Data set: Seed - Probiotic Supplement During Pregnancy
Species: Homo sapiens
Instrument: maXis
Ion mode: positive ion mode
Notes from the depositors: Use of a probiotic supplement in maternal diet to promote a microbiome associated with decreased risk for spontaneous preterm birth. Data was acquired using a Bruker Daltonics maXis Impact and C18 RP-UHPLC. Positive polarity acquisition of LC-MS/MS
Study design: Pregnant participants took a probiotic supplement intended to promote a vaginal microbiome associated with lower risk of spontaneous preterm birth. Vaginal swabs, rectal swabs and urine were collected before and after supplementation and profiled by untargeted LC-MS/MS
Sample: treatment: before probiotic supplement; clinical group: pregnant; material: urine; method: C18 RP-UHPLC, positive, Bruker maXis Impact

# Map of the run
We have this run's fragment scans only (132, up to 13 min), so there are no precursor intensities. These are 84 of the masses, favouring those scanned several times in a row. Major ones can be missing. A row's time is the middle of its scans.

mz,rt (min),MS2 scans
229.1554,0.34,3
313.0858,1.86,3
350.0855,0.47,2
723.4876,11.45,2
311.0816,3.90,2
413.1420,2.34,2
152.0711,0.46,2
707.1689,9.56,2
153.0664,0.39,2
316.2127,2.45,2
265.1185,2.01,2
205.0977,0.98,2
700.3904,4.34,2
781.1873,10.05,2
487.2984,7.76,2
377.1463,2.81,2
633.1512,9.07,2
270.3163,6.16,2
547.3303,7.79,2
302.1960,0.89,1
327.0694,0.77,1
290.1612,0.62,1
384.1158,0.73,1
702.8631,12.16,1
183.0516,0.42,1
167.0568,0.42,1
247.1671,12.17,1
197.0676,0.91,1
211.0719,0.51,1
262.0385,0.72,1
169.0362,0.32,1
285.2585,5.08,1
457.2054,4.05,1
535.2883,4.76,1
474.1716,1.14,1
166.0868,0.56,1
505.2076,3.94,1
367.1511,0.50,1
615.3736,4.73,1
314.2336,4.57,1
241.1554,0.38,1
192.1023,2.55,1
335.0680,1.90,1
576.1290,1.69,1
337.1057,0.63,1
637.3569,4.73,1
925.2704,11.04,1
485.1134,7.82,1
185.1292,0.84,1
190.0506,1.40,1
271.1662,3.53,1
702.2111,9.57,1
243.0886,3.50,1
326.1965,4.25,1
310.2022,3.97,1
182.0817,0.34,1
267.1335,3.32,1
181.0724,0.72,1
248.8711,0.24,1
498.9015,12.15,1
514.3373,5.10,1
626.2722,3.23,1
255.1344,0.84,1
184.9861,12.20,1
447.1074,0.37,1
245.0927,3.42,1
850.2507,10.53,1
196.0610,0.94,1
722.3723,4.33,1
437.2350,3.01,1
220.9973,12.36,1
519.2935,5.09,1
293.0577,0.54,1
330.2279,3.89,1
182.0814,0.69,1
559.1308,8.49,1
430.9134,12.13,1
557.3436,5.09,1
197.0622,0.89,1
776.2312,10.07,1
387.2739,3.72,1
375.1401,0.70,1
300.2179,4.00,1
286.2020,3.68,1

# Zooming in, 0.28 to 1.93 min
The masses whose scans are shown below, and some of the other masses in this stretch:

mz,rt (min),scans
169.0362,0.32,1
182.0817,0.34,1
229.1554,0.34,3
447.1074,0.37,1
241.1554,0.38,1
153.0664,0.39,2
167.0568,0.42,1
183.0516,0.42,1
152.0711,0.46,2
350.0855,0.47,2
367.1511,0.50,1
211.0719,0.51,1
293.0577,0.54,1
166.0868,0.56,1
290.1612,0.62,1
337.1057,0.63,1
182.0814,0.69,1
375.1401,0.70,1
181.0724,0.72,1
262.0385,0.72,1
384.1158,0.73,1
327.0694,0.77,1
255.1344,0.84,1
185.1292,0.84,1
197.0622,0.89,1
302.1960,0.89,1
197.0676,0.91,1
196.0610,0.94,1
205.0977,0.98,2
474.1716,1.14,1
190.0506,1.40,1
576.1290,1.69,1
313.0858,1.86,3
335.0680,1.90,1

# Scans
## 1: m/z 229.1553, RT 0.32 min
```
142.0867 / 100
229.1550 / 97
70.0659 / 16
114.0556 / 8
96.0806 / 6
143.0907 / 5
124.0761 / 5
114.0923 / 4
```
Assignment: Tentatively Tmap, CC(C(=O)N1CCCC1C(=O)[O-])[N+](C)(C)C (C11H21N2O3, [M]+).
Peak assignments: m/z 70.0659 C4H8N+ | m/z 96.0806 C6H10N+ | m/z 114.0556 C5H8NO2+ | m/z 114.0923 C6H12NO+ | m/z 124.0761 C7H10NO+ | m/z 142.0867 C7H12NO2+ | m/z 229.1550 C11H21N2O3+ precursor
Possible structures (probability): Tmap, CC(C(=O)N1CCCC1C(=O)[O-])[N+](C)(C)C as [M]+ (68%) | C[N+](C)(C)CCC(=O)N1CCCC1C(=O)O as [M]+ (in silico) (3%) | something else (29%)

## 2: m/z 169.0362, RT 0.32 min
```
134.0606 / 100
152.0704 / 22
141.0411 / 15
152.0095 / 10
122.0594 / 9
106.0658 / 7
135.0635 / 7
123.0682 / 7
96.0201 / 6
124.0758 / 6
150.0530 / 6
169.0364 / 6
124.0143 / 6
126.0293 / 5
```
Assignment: Composition C5H5N4O3+; not identified further. A better scan would help confirm this. Some main peaks are unassigned, so the spectrum may be mixed.

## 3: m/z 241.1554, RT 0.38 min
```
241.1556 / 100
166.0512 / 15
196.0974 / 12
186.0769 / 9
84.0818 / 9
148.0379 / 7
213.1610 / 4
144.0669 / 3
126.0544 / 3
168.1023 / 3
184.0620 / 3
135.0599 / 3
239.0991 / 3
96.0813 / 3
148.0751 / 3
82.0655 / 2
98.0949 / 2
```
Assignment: Ion formula probably C12H21N2O3+.

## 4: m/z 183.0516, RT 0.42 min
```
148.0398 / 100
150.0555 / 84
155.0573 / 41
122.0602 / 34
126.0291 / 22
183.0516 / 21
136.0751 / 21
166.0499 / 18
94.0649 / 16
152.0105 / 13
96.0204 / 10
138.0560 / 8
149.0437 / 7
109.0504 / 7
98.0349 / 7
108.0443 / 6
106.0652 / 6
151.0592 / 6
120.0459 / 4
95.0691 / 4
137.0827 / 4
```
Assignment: Composition C6H7N4O3+; not identified further. A better scan would help confirm this. Some main peaks are unassigned, so the spectrum may be mixed.

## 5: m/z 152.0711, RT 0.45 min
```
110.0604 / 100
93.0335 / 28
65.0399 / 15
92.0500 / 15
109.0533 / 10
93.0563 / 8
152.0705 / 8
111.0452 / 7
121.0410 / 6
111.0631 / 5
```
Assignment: Likely Acetaminophen, CC(=O)Nc1ccc(O)cc1 (C8H9NO2, [M+H]+).
Peak assignments: m/z 92.0500 C6H6N+ | m/z 93.0335 C6H5O+ | m/z 110.0604 C6H8NO+ | m/z 111.0452 C6H7O2+ | m/z 152.0705 C8H10NO2+ precursor
Possible structures for C8H9NO2 [M+H]+ (probability): Acetaminophen, CC(=O)Nc1ccc(O)cc1 (89%) | something else (11%)

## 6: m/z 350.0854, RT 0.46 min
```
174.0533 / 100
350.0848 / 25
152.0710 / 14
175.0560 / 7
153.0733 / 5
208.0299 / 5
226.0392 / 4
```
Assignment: Tentatively Acetaminophen glucuronide, CC(=O)Nc1ccc(OC2OC(C(=O)O)C(O)C(O)C2O)cc1 or a related isomer (C14H17NO8, [M+Na]+). Class: Organooxygen compounds. Another ion of the same compound would help confirm this.
Peak assignments: m/z 152.0710 C8H10NO2+ | m/z 174.0533 C8H9NNaO2+ | m/z 350.0848 C14H17NNaO8+ precursor

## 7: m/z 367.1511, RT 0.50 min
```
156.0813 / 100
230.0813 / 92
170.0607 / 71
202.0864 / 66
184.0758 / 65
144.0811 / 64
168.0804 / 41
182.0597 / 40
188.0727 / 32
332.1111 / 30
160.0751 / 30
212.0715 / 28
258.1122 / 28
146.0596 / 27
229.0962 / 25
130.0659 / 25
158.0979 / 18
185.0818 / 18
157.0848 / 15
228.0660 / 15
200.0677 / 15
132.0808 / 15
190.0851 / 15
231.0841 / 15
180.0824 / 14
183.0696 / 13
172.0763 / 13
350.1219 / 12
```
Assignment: Small ions: 156.0813 C11H10N+, 144.0811 C10H10N+, 132.0808 C9H10N+, 130.0659 C9H8N+.

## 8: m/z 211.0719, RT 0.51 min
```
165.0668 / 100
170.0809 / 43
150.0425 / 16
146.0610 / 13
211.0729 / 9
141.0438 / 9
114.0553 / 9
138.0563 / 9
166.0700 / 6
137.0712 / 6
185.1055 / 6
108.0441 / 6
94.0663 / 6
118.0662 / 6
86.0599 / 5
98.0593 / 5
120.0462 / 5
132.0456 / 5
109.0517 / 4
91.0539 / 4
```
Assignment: Likely formula C9H10N2O4 ([M+H]+, ion C9H11N2O4+). Class: Carboxylic acids and derivatives.
Peak assignments: m/z 86.0599 C4H8NO+ | m/z 91.0539 C7H7+ | m/z 94.0663 C6H8N+ | m/z 108.0441 C6H6NO+ | m/z 114.0553 C5H8NO2+ | m/z 118.0662 C8H8N+ | m/z 132.0456 C8H6NO+ | m/z 137.0712 C7H9N2O+ | m/z 138.0563 C7H8NO2+ | m/z 150.0425 C7H6N2O2+• | m/z 165.0668 C8H9N2O2+ | m/z 211.0729 C9H11N2O4+ precursor
Possible structures for C9H10N2O4 [M+H]+ (probability): 2-[(1-methyl-6-oxopyridine-3-carbonyl)amino]acetic acid, Cn1cc(C(=O)NCC(=O)O)ccc1=O (24%) | something else (76%)

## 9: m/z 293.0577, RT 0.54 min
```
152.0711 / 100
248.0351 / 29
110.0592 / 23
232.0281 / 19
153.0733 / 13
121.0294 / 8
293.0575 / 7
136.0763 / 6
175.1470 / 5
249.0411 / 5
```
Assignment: Ion formula probably C11H14N2NaO4S+.
Peak assignments: m/z 121.0294 C7H5O2+ | m/z 136.0763 C8H10NO+ | m/z 152.0711 C8H10NO2+ | m/z 232.0281 C9H9N2NaO2S+• | m/z 248.0351 C10H11NNaO3S+ | m/z 293.0575 C11H14N2NaO4S+ precursor

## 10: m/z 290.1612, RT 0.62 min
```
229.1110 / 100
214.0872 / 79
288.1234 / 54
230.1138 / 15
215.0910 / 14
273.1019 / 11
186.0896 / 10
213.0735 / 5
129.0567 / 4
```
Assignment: Ion formula probably C13H24NO6+. A better scan would help confirm this. Some main peaks are unassigned, so the spectrum may be mixed.

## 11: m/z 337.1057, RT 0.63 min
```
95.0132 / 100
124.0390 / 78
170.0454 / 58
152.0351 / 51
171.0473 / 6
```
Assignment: Ion formula probably C18H18NaO5+. Another ion of the same compound would help confirm this. Some main peaks are unassigned, so the spectrum may be mixed.

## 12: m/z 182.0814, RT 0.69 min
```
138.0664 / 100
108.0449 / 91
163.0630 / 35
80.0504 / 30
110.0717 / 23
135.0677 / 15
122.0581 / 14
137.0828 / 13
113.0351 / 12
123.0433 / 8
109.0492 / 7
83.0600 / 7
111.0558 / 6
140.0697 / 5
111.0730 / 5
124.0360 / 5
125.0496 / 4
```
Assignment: Ion formula probably C9H12NO3+.
Peak assignments: m/z 80.0504 C5H6N+ | m/z 108.0449 C6H6NO+ | m/z 135.0677 C8H9NO+• | m/z 163.0630 C9H9NO2+•

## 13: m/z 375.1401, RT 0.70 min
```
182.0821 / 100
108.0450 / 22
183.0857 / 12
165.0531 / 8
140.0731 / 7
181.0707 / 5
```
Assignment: Tentatively COc1cc(NC(C)=O)ccc1OC1OC(C(=O)O)C(O)C(O)C1O or a related isomer (C15H19NO9, [M+NH4]+).
Peak assignments: m/z 108.0450 C6H6NO+ | m/z 181.0707 C6H13O6+ | m/z 182.0821 C9H12NO3+

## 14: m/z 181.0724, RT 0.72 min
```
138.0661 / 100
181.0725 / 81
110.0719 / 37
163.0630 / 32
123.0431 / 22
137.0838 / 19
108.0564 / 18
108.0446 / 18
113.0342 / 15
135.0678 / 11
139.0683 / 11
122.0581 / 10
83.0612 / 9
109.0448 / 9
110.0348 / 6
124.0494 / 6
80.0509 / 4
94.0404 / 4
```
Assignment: Likely Theobromine, Cn1cnc2c1c(=O)[nH]c(=O)n2C (C7H8N4O2, [M+H]+). Class: Imidazopyrimidines.
Peak assignments: m/z 83.0612 C4H7N2+ | m/z 94.0404 C4H4N3+ | m/z 108.0446 C6H6NO+ | m/z 108.0564 C5H6N3+ | m/z 110.0348 C4H4N3O+ | m/z 110.0719 C5H8N3+ | m/z 113.0342 C4H5N2O2+ | m/z 123.0431 C5H5N3O+• | m/z 135.0678 C6H7N4+ | m/z 138.0661 C6H8N3O+ | m/z 163.0630 C7H7N4O+ | m/z 181.0725 C7H9N4O2+ precursor
Possible structures for C7H8N4O2 [M+H]+ (probability): Theobromine, Cn1cnc2c1c(=O)[nH]c(=O)n2C (88%) | something else (12%)

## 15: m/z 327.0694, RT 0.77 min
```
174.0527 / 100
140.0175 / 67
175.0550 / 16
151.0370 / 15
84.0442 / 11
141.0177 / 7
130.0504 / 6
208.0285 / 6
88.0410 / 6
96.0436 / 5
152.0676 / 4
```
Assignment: Likely formula C12H16O9 ([M+Na]+, ion C12H16NaO9+). A better scan would help confirm this.
Peak assignments: m/z 151.0370 C6H8NaO3+

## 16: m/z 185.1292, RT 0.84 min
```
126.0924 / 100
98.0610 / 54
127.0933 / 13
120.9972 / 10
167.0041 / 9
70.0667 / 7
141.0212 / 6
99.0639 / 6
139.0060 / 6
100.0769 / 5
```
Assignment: Likely N-[3-(2-oxopyrrolidin-1-yl)propyl]acetamide, CC(=O)NCCCN1CCCC1=O (C9H16N2O2, [M+H]+). A better scan would help confirm this.
Peak assignments: m/z 98.0610 C5H8NO+ | m/z 100.0769 C5H10NO+ | m/z 126.0924 C7H12NO+
Possible structures for C9H16N2O2 [M+H]+ (probability): N-[3-(2-oxopyrrolidin-1-yl)propyl]acetamide, CC(=O)NCCCN1CCCC1=O (73%) | something else (27%)

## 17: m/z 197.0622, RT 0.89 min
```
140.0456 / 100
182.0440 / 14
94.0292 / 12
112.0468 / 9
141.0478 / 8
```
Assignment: Unknown.

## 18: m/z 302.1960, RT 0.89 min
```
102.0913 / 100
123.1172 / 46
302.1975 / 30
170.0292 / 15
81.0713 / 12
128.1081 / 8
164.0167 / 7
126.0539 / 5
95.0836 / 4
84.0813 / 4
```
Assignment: Likely formula C15H27NO5 ([M+H]+, ion C15H28NO5+). A better scan would help confirm this.
Peak assignments: m/z 84.0813 C5H10N+ | m/z 102.0913 C5H12NO+ | m/z 123.1172 C9H15+ | m/z 128.1081 C7H14NO+ | m/z 302.1975 C15H28NO5+ precursor

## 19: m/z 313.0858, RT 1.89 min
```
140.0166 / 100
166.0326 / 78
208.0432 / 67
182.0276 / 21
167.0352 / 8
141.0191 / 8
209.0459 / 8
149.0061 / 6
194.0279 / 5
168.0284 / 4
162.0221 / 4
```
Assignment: Likely Acetaminophen mercapturate, CC(=O)Nc1ccc(O)c(SCC(NC(C)=O)C(=O)O)c1 (C13H16N2O5S, [M+H]+). Class: Carboxylic acids and derivatives.
Peak assignments: m/z 140.0166 C6H6NOS+ | m/z 149.0061 C8H5OS+ | m/z 162.0221 C5H8NO3S+ | m/z 166.0326 C8H8NOS+ | m/z 182.0276 C8H8NO2S+ | m/z 194.0279 C9H8NO2S+ | m/z 208.0432 C10H10NO2S+
Possible structures for C13H16N2O5S [M+H]+ (probability): Acetaminophen mercapturate, CC(=O)Nc1ccc(O)c(SCC(NC(C)=O)C(=O)O)c1 (79%) | something else (21%)

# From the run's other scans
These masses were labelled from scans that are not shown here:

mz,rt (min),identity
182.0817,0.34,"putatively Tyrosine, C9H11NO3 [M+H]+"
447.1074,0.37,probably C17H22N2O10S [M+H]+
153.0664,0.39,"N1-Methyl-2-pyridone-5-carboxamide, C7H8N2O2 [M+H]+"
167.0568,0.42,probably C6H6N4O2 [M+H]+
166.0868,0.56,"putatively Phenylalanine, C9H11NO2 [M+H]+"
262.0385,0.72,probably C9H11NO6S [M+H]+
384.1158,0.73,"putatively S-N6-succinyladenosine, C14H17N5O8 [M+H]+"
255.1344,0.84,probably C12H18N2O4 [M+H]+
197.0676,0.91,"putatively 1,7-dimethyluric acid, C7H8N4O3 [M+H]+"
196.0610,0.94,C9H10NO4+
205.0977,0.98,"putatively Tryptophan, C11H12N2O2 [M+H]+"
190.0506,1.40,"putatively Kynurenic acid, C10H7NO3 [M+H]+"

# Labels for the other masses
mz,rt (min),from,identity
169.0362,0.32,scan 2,probably C5H5N4O3+ (the spectrum may be mixed)
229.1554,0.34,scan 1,"tentatively Tmap, C11H21N2O3 [M]+"
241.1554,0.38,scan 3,tentatively C12H21N2O3+
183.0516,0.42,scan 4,probably C6H7N4O3+ (the spectrum may be mixed)
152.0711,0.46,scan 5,"likely Acetaminophen, C8H9NO2 [M+H]+"
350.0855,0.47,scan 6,"tentatively Acetaminophen glucuronide or an isomer, C14H17NO8 [M+Na]+"
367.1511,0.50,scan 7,unlabelled
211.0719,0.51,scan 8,probably C9H10N2O4 [M+H]+
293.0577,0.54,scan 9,tentatively C11H14N2NaO4S+
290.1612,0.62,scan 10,tentatively C13H24NO6+ (the spectrum may be mixed)
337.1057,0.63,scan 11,tentatively C18H18NaO5+ (the spectrum may be mixed)
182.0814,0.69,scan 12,tentatively C9H12NO3+
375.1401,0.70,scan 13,"tentatively COc1cc(NC(C)=O)ccc1OC1OC(C(=O)O)C(O)C(O)C1O or an isomer, C15H19NO9 [M+NH4]+"
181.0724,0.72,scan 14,"likely Theobromine, C7H8N4O2 [M+H]+"
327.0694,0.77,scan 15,probably C12H16O9 [M+Na]+
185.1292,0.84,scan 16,"likely N-[3-(2-oxopyrrolidin-1-yl)propyl]acetamide, C9H16N2O2 [M+H]+"
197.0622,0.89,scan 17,unlabelled
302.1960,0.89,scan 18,probably C15H27NO5 [M+H]+
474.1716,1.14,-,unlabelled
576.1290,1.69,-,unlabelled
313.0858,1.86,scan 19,"likely Acetaminophen mercapturate, C13H16N2O5S [M+H]+"
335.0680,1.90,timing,probably [M+Na]+ of the molecule that gives 313.0858 (likely Acetaminophen mercapturate)

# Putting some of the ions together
- At 1.86 min, 2 masses probably come from one molecule, likely Acetaminophen mercapturate (C13H16N2O5S): 313.0858 [M+H]+ and 335.0680 [M+Na]+.